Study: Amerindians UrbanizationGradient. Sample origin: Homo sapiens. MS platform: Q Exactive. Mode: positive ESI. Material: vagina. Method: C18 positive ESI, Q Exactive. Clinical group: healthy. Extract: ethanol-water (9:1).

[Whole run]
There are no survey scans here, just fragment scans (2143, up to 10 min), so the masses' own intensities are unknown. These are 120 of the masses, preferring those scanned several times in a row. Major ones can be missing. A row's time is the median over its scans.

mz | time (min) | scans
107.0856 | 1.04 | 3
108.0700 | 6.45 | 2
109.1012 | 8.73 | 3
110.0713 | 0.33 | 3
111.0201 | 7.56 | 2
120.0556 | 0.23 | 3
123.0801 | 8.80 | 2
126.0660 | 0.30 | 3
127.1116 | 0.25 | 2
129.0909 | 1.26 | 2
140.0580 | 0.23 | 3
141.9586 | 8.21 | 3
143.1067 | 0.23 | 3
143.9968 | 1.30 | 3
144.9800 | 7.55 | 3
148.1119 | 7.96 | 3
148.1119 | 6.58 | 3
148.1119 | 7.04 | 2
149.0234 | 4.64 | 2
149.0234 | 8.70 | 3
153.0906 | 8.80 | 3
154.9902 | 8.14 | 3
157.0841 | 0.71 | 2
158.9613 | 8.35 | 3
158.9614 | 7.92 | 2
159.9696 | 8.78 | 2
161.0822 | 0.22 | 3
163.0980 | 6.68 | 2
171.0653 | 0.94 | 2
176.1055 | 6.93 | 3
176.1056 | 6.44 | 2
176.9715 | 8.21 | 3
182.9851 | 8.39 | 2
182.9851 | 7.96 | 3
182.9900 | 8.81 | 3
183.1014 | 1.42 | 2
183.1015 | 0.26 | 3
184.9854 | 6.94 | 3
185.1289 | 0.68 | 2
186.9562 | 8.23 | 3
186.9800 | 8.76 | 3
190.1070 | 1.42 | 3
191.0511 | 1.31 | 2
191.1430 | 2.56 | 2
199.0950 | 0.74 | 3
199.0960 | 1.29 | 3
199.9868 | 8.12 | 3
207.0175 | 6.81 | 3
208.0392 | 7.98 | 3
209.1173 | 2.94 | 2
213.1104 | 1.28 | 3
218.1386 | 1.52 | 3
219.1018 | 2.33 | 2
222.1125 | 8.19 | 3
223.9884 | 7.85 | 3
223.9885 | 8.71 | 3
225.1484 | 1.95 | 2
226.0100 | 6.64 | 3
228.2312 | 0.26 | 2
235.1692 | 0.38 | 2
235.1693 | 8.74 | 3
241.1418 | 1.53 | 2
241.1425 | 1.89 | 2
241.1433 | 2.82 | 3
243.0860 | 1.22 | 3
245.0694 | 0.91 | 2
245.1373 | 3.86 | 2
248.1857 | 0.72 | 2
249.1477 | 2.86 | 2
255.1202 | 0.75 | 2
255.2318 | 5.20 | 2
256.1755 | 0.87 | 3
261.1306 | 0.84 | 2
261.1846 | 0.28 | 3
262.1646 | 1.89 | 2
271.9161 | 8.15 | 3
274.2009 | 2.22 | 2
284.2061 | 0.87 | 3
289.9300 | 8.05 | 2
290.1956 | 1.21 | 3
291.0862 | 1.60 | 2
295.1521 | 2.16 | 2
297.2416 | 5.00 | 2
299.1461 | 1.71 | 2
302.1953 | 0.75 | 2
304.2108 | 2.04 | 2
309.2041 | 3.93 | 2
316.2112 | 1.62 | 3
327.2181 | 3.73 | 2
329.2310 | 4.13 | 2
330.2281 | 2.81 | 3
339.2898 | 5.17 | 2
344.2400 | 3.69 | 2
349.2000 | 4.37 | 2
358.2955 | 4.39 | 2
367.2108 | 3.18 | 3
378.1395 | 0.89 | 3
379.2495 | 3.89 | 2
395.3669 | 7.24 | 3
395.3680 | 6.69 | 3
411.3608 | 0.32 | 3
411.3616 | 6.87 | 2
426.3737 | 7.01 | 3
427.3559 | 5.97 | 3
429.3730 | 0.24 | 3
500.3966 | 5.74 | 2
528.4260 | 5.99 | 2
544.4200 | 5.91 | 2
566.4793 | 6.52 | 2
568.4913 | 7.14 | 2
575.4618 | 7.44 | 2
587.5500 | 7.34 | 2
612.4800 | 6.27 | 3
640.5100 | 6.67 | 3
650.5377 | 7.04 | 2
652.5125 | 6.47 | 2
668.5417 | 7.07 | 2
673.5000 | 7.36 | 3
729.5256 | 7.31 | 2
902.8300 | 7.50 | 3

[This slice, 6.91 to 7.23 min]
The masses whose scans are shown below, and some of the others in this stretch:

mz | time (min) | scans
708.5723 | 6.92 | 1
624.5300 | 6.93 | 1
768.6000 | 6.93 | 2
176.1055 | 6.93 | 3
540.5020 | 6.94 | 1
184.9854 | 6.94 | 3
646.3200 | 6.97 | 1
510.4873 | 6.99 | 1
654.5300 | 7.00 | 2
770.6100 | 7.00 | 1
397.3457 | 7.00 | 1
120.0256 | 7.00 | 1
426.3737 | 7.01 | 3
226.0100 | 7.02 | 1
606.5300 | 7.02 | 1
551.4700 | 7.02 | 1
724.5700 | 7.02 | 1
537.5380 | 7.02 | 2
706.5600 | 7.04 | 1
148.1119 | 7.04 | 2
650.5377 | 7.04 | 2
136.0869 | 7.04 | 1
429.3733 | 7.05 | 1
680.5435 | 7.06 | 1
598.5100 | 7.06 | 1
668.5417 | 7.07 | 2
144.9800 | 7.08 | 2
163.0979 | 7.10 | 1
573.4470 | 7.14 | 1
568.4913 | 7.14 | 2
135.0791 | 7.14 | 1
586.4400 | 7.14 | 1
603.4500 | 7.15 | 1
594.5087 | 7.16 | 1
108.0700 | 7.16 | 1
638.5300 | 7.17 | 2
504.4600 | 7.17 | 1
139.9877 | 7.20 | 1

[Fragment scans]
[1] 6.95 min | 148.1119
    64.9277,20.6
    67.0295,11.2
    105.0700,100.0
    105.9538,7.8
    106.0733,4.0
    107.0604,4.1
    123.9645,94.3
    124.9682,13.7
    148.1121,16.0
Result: Composition C10H14N+; not identified further. This scan alone may not settle the call. Some main peaks are unassigned, so the spectrum may be mixed.

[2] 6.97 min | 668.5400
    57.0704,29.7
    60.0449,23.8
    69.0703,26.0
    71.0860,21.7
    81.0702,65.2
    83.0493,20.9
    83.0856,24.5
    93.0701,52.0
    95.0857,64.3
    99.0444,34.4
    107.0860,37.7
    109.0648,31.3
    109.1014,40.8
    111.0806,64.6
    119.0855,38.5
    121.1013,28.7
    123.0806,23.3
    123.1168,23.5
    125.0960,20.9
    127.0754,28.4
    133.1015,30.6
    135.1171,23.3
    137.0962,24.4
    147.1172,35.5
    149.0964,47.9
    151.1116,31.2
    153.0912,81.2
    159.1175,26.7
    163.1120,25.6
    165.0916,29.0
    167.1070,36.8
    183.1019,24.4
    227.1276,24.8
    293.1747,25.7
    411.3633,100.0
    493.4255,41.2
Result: Formula candidates: C46H70NO2+, score 0.29. Low-mass fragments fit 159.1175 C12H15+, 147.1172 C11H15+, 123.1168 C9H15+, 119.0855 C9H11+, 109.1014 C8H13+, 107.0860 C8H11+, 99.0444 C5H7O2+, 95.0857 C7H11+, 93.0701 C7H9+, 83.0856 C6H11+, 81.0702 C6H9+, 71.0860 C5H11+, 69.0703 C5H9+, 60.0449 C2H6NO+, 57.0704 C4H9+.

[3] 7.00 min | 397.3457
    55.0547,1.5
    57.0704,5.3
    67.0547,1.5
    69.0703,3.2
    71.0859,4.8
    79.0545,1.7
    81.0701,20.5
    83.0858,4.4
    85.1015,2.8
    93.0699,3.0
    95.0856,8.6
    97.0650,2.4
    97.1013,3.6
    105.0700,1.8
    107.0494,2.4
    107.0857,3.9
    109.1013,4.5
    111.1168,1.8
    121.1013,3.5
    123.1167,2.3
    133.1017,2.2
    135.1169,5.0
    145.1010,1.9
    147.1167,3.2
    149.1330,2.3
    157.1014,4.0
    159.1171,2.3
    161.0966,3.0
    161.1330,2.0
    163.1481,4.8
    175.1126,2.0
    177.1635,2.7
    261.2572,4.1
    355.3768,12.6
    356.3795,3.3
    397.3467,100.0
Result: Likely formula C28H44O ([M+H]+, ion C28H45O+). (p = 0.76). Likely class: Steroids and steroid derivatives.
Peak formulas, by exact mass:
- 55.0547 C4H7+
- 57.0704 C4H9+
- 67.0547 C5H7+
- 69.0703 C5H9+
- 71.0859 C5H11+
- 79.0545 C6H7+
- 81.0701 C6H9+
- 83.0858 C6H11+
- 85.1015 C6H13+
- 93.0699 C7H9+
- 95.0856 C7H11+
- 97.0650 C6H9O+
- 97.1013 C7H13+
- 105.0700 C8H9+
- 107.0494 C7H7O+
- 107.0857 C8H11+
- 109.1013 C8H13+
- 111.1168 C8H15+
- 123.1167 C9H15+
- 145.1010 C11H13+
- 147.1167 C11H15+
- 149.1330 C11H17+
- 157.1014 C12H13+
- 159.1171 C12H15+
- 161.0966 C11H13O+
- 161.1330 C12H17+
- 163.1481 C12H19+
- 175.1126 C12H15O+
- 177.1635 C13H21+
- 261.2572 C19H33+
- 397.3467 precursor
Possible structures for C28H44O [M+H]+ (probability):
- campesta-3,5-dien-7-one, CC(C)C(C)CCC(C)C1CCC2C3C(=O)C=C4C=CCCC4(C)C3CCC12C, p=0.10
- other, p=0.90

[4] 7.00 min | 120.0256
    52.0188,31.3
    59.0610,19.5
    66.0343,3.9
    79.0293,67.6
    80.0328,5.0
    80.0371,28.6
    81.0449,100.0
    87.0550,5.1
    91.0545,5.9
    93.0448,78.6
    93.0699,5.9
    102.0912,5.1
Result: No confident match or formula.

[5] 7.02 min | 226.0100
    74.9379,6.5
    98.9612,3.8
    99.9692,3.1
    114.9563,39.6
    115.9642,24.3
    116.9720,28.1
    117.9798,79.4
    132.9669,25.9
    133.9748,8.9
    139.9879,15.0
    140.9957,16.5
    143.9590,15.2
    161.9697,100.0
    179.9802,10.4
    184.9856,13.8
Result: Likely inorganic or metal-containing ion. (p = 0.80)

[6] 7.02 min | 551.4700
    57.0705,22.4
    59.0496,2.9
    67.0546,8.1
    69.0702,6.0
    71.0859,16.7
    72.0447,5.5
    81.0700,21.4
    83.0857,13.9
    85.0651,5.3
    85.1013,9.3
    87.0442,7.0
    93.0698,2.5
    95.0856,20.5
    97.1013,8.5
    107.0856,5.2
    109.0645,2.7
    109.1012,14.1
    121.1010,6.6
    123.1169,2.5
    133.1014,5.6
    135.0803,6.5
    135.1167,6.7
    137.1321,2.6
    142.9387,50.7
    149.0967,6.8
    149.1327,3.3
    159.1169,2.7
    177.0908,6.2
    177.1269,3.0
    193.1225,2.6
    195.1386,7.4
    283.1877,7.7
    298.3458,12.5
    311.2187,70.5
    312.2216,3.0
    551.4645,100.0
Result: Low-mass fragments fit 149.0967 C10H13O+, 109.1012 C8H13+, 107.0856 C8H11+, 97.1013 C7H13+, 95.0856 C7H11+, 87.0442 C4H7O2+, 85.1013 C6H13+, 85.0651 C5H9O+, 83.0857 C6H11+, 81.0700 C6H9+, 72.0447 C3H6NO+, 71.0859 C5H11+, 69.0702 C5H9+, 67.0546 C5H7+, 57.0705 C4H9+.

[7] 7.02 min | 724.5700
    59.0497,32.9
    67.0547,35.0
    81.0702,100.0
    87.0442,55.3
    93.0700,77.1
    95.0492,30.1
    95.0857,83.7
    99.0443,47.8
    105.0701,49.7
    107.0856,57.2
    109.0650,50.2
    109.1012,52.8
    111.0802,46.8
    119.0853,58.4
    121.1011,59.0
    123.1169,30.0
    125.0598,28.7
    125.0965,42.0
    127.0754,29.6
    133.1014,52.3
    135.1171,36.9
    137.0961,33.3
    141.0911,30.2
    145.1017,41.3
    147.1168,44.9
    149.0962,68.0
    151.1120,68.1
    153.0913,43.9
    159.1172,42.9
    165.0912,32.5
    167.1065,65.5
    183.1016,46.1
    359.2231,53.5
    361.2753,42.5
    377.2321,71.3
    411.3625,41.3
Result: Probably HexCer 34:0;O2, C40H79NO8, as [M+Na]+. This ion alone may not settle the call. (p = 0.74).
Peak formulas, by exact mass:
- 59.0497 C3H7O+
- 67.0547 C5H7+
- 81.0702 C6H9+
- 87.0442 C4H7O2+
- 93.0700 C7H9+
- 95.0492 C6H7O+
- 95.0857 C7H11+
- 99.0443 C5H7O2+
- 105.0701 C8H9+
- 107.0856 C8H11+
- 109.0650 C7H9O+
- 109.1012 C8H13+
- 111.0802 C7H11O+
- 119.0853 C9H11+
- 123.1169 C9H15+
- 125.0598 C7H9O2+
- 127.0754 C7H11O2+
- 137.0961 C9H13O+
- 141.0911 C8H13O2+
- 145.1017 C11H13+
- 147.1168 C11H15+
- 149.0962 C10H13O+
- 151.1120 C10H15O+
- 153.0913 C9H13O2+
- 159.1172 C12H15+
- 165.0912 C10H13O2+
- 167.1065 C10H15O2+
- 183.1016 C10H15O3+
- 359.2231 C22H31O4+
- 361.2753 C23H37O3+

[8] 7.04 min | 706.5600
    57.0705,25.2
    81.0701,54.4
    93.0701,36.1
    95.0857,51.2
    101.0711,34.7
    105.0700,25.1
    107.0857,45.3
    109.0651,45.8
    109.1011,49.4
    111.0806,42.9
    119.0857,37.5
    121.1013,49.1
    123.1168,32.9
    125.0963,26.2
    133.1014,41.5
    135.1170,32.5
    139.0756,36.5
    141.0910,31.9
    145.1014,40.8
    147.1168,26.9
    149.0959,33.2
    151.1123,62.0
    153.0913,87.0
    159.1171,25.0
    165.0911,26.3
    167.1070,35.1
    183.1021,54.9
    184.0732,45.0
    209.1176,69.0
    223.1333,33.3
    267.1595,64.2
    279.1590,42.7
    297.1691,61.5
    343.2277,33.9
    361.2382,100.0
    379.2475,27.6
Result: Formula candidates: C42H76NO7+, score 0.56. The first would be C42H75NO7 as [M+H]+. Under C42H76NO7+: peaks explained: 379.2475 C22H35O5+, 361.2382 C22H33O4+, 343.2277 C22H31O3+, 297.1691 C16H25O5+, 279.1590 C16H23O4+, 267.1595 C15H23O4+, 223.1333 C13H19O3+, 209.1176 C12H17O3+, 183.1021 C10H15O3+, 167.1070 C10H15O2+, 165.0911 C10H13O2+, 159.1171 C12H15+, 153.0913 C9H13O2+, 151.1123 C10H15O+, 149.0959 C10H13O+, 147.1168 C11H15+, 145.1014 C11H13+, 141.0910 C8H13O2+, 139.0756 C8H11O2+, 123.1168 C9H15+, 119.0857 C9H11+, 111.0806 C7H11O+, 109.1011 C8H13+, 109.0651 C7H9O+, 107.0857 C8H11+, 105.0700 C8H9+, 95.0857 C7H11+, 93.0701 C7H9+, 81.0701 C6H9+, 57.0705 C4H9+.

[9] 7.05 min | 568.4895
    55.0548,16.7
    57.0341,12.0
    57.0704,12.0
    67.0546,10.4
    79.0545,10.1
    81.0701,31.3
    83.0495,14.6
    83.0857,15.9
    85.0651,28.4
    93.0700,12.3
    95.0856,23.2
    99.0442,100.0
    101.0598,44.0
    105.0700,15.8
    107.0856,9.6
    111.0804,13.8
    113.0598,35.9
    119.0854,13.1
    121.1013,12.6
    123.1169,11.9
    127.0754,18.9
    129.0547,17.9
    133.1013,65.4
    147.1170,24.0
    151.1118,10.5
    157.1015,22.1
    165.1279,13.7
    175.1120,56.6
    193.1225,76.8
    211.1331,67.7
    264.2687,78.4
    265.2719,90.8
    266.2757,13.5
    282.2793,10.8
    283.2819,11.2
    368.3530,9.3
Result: Low-mass fragments fit 165.1279 C11H17O+, 157.1015 C12H13+, 147.1170 C11H15+, 123.1169 C9H15+, 119.0854 C9H11+, 107.0856 C8H11+, 105.0700 C8H9+, 95.0856 C7H11+, 93.0700 C7H9+, 85.0651 C5H9O+, 83.0857 C6H11+, 83.0495 C5H7O+, 81.0701 C6H9+, 79.0545 C6H7+, 67.0546 C5H7+, 57.0704 C4H9+, 57.0341 C3H5O+, 55.0548 C4H7+.

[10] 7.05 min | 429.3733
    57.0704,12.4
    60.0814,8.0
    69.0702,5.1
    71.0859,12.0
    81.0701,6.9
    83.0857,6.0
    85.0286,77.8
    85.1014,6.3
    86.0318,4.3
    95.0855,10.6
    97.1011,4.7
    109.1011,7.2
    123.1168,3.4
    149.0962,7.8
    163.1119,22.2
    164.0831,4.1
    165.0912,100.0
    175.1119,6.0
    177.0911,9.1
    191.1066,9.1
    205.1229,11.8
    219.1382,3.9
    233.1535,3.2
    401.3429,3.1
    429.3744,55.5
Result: Tentative composition C29H49O2+. This scan alone may not settle the call. (p = 0.82).
Peak formulas, by exact mass:
- 57.0704 C4H9+
- 69.0702 C5H9+
- 71.0859 C5H11+
- 81.0701 C6H9+
- 83.0857 C6H11+
- 85.0286 C4H5O2+
- 85.1014 C6H13+
- 95.0855 C7H11+
- 97.1011 C7H13+
- 109.1011 C8H13+
- 149.0962 C10H13O+
- 163.1119 C11H15O+
- 165.0912 C10H13O2+
- 175.1119 C12H15O+
- 177.0911 C11H13O2+
- 191.1066 C12H15O2+
- 205.1229 C13H17O2+
- 429.3744 precursor
Possible structures for C29H48O2 [M+H]+ (probability):
- Cc1c(C)c2c(c(C)c1O)CCC(C)(C=CCC(C)CCCC(C)CCCC(C)C)O2, p=0.20
- CC(=CCC1=C(C)C(=O)C(C)=C(C)C1=O)CCCC(C)CCCC(C)CCCC(C)C, p=0.05
- other, p=0.75

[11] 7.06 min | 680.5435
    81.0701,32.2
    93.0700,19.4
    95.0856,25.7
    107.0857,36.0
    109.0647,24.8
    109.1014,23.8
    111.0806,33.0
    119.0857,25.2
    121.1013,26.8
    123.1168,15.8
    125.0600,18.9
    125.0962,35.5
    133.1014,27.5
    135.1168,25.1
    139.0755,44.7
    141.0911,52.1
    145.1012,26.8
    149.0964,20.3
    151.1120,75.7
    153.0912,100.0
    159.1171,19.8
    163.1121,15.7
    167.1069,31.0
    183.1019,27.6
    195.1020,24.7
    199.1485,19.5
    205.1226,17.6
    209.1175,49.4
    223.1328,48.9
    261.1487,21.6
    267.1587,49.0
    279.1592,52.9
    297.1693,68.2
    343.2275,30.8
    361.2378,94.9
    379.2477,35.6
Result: Formula candidates: C40H74NO7+, score 0.46. Low-mass fragments fit 159.1171 C12H15+, 145.1012 C11H13+, 123.1168 C9H15+, 119.0857 C9H11+, 109.1014 C8H13+, 107.0857 C8H11+, 95.0856 C7H11+, 93.0700 C7H9+, 81.0701 C6H9+.

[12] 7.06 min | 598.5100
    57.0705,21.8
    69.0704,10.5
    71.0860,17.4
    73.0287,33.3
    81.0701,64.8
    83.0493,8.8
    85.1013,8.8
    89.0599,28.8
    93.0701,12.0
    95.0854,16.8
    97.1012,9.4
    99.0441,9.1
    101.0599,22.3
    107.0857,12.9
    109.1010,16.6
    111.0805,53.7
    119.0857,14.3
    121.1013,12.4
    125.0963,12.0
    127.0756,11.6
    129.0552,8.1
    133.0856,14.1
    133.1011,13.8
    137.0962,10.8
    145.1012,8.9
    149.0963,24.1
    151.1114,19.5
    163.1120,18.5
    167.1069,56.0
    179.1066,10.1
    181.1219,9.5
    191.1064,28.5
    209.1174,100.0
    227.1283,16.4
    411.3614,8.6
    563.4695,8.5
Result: Low-mass fragments fit 145.1012 C11H13+, 129.0552 C6H9O3+, 119.0857 C9H11+, 109.1010 C8H13+, 107.0857 C8H11+, 97.1012 C7H13+, 95.0854 C7H11+, 93.0701 C7H9+, 89.0599 C4H9O2+, 85.1013 C6H13+, 81.0701 C6H9+, 73.0287 C3H5O2+, 71.0860 C5H11+, 69.0704 C5H9+, 57.0705 C4H9+.

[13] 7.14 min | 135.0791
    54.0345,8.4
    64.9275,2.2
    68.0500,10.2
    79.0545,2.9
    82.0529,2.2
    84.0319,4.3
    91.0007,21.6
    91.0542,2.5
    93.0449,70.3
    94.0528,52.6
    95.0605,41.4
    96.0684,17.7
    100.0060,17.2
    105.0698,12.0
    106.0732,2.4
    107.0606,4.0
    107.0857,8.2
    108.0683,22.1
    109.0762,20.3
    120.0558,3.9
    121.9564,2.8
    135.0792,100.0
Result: Neutral losses: HCN to 108.0683, CH2O to 105.0698. Low-mass fragments fit 107.0857 C8H11+, 107.0606 C6H7N2+, 105.0698 C8H9+, 95.0605 C5H7N2+, 93.0449 C5H5N2+, 68.0500 C4H6N+.

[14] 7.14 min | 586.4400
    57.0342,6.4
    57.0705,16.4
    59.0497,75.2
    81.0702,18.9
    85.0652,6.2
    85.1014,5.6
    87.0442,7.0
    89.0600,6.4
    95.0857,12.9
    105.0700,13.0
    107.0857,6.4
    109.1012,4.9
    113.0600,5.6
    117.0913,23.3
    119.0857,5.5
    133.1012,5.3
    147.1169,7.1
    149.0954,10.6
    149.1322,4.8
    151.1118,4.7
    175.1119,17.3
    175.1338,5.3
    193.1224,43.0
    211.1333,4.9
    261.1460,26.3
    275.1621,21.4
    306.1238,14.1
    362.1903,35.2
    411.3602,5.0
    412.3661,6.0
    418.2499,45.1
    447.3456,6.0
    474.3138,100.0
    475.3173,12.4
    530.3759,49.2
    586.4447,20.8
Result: Tentative composition C36H61NO3P+. This scan alone may not settle the call. (p = 0.61).
Peak formulas, by exact mass:
- 57.0705 C4H9+
- 81.0702 C6H9+
- 85.1014 C6H13+
- 95.0857 C7H11+
- 105.0700 C8H9+
- 107.0857 C8H11+
- 109.1012 C8H13+
- 119.0857 C9H11+
- 147.1169 C11H15+
- 149.1322 C11H17+
- 306.1238 C16H21NO3P+
- 362.1903 C20H29NO3P+
- 418.2499 C24H37NO3P+
- 474.3138 C28H45NO3P+
- 530.3759 C32H53NO3P+ (loss of C4H8)
- 586.4447 precursor

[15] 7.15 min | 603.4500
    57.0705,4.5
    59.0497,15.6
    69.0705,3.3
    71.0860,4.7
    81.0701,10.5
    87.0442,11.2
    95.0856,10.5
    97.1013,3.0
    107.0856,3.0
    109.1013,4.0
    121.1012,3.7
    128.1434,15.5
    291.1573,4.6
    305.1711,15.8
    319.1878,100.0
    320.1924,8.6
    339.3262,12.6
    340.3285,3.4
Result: Low-mass fragments fit 128.1434 C8H18N+, 95.0856 C7H11+, 87.0442 C4H7O2+, 81.0701 C6H9+, 59.0497 C3H7O+.

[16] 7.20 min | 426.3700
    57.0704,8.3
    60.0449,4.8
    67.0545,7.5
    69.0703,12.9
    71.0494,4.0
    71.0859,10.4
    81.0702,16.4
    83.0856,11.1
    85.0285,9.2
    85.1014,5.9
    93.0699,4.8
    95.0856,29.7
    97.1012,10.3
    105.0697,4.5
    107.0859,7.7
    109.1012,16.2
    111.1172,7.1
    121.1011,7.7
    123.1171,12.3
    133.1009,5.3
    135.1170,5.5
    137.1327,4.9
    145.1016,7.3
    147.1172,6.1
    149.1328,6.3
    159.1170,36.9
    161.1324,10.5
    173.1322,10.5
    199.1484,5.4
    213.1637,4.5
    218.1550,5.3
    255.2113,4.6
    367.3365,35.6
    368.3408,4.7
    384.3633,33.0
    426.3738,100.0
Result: Tentative composition C29H48NO+. (p = 0.76). Likely class: Steroids and steroid derivatives.
Peak formulas, by exact mass:
- 57.0704 C4H9+
- 60.0449 C2H6NO+
- 67.0545 C5H7+
- 69.0703 C5H9+
- 71.0494 C4H7O+
- 71.0859 C5H11+
- 81.0702 C6H9+
- 83.0856 C6H11+
- 85.1014 C6H13+
- 93.0699 C7H9+
- 95.0856 C7H11+
- 97.1012 C7H13+
- 105.0697 C8H9+
- 107.0859 C8H11+
- 109.1012 C8H13+
- 111.1172 C8H15+
- 123.1171 C9H15+
- 137.1327 C10H17+
- 145.1016 C11H13+
- 147.1172 C11H15+
- 149.1328 C11H17+
- 159.1170 C12H15+
- 161.1324 C12H17+
- 173.1322 C13H17+
- 199.1484 C15H19+
- 213.1637 C16H21+
- 218.1550 C14H20NO+
- 255.2113 C19H27+
- 367.3365 C27H43+ (loss of C2H5NO)
- 384.3633 C27H46N+ (loss of C2H2O)
- 426.3738 precursor
Possible structures (probability):
- CC(=O)NC1CCC2(C)C(=CC=C3C2CCC2(C)C3CCC2C(C)CCCC(C)C)C1 as [M+H]+, p=0.07
- CC(=O)NC1CC2C3CCC(C(C)CCCC(C)C)C3(C)CCC2C2(C)CCC(O)CC12O as [M+H-2H2O]+, p=0.04
- other, p=0.89

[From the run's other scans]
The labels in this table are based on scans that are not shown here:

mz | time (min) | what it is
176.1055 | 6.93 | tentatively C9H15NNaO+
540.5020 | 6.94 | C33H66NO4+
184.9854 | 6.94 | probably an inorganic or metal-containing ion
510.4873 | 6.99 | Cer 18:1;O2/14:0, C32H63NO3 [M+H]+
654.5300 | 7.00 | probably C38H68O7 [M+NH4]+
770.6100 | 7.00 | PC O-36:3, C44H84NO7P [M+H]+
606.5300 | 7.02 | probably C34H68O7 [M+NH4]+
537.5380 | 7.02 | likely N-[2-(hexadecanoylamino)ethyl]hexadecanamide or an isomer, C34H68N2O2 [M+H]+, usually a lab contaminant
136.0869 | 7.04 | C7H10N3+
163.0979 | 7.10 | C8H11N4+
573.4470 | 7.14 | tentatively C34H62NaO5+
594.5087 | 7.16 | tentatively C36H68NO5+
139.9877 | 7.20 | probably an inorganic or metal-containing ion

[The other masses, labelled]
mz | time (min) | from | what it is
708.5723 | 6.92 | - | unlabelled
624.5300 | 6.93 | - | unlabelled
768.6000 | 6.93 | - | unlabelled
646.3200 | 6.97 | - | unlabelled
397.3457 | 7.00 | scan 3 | probably C28H44O [M+H]+
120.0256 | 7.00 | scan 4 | unlabelled
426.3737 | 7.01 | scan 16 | tentatively C29H48NO+
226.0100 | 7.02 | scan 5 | probably an inorganic or metal-containing ion
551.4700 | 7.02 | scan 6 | unlabelled
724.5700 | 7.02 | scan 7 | likely HexCer 34:0;O2, C40H79NO8 [M+Na]+
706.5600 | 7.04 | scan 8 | unlabelled
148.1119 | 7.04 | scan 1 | probably C10H14N+ (the spectrum may be mixed)
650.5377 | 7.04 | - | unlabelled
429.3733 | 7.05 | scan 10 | tentatively C29H49O2+
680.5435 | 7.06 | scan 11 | unlabelled
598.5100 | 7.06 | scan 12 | unlabelled
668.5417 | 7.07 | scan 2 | unlabelled
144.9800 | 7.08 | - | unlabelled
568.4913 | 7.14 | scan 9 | unlabelled
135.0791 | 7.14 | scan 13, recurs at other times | unlabelled (perhaps background, or a peak's tail)
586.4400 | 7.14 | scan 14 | tentatively C36H61NO3P+
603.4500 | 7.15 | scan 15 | unlabelled
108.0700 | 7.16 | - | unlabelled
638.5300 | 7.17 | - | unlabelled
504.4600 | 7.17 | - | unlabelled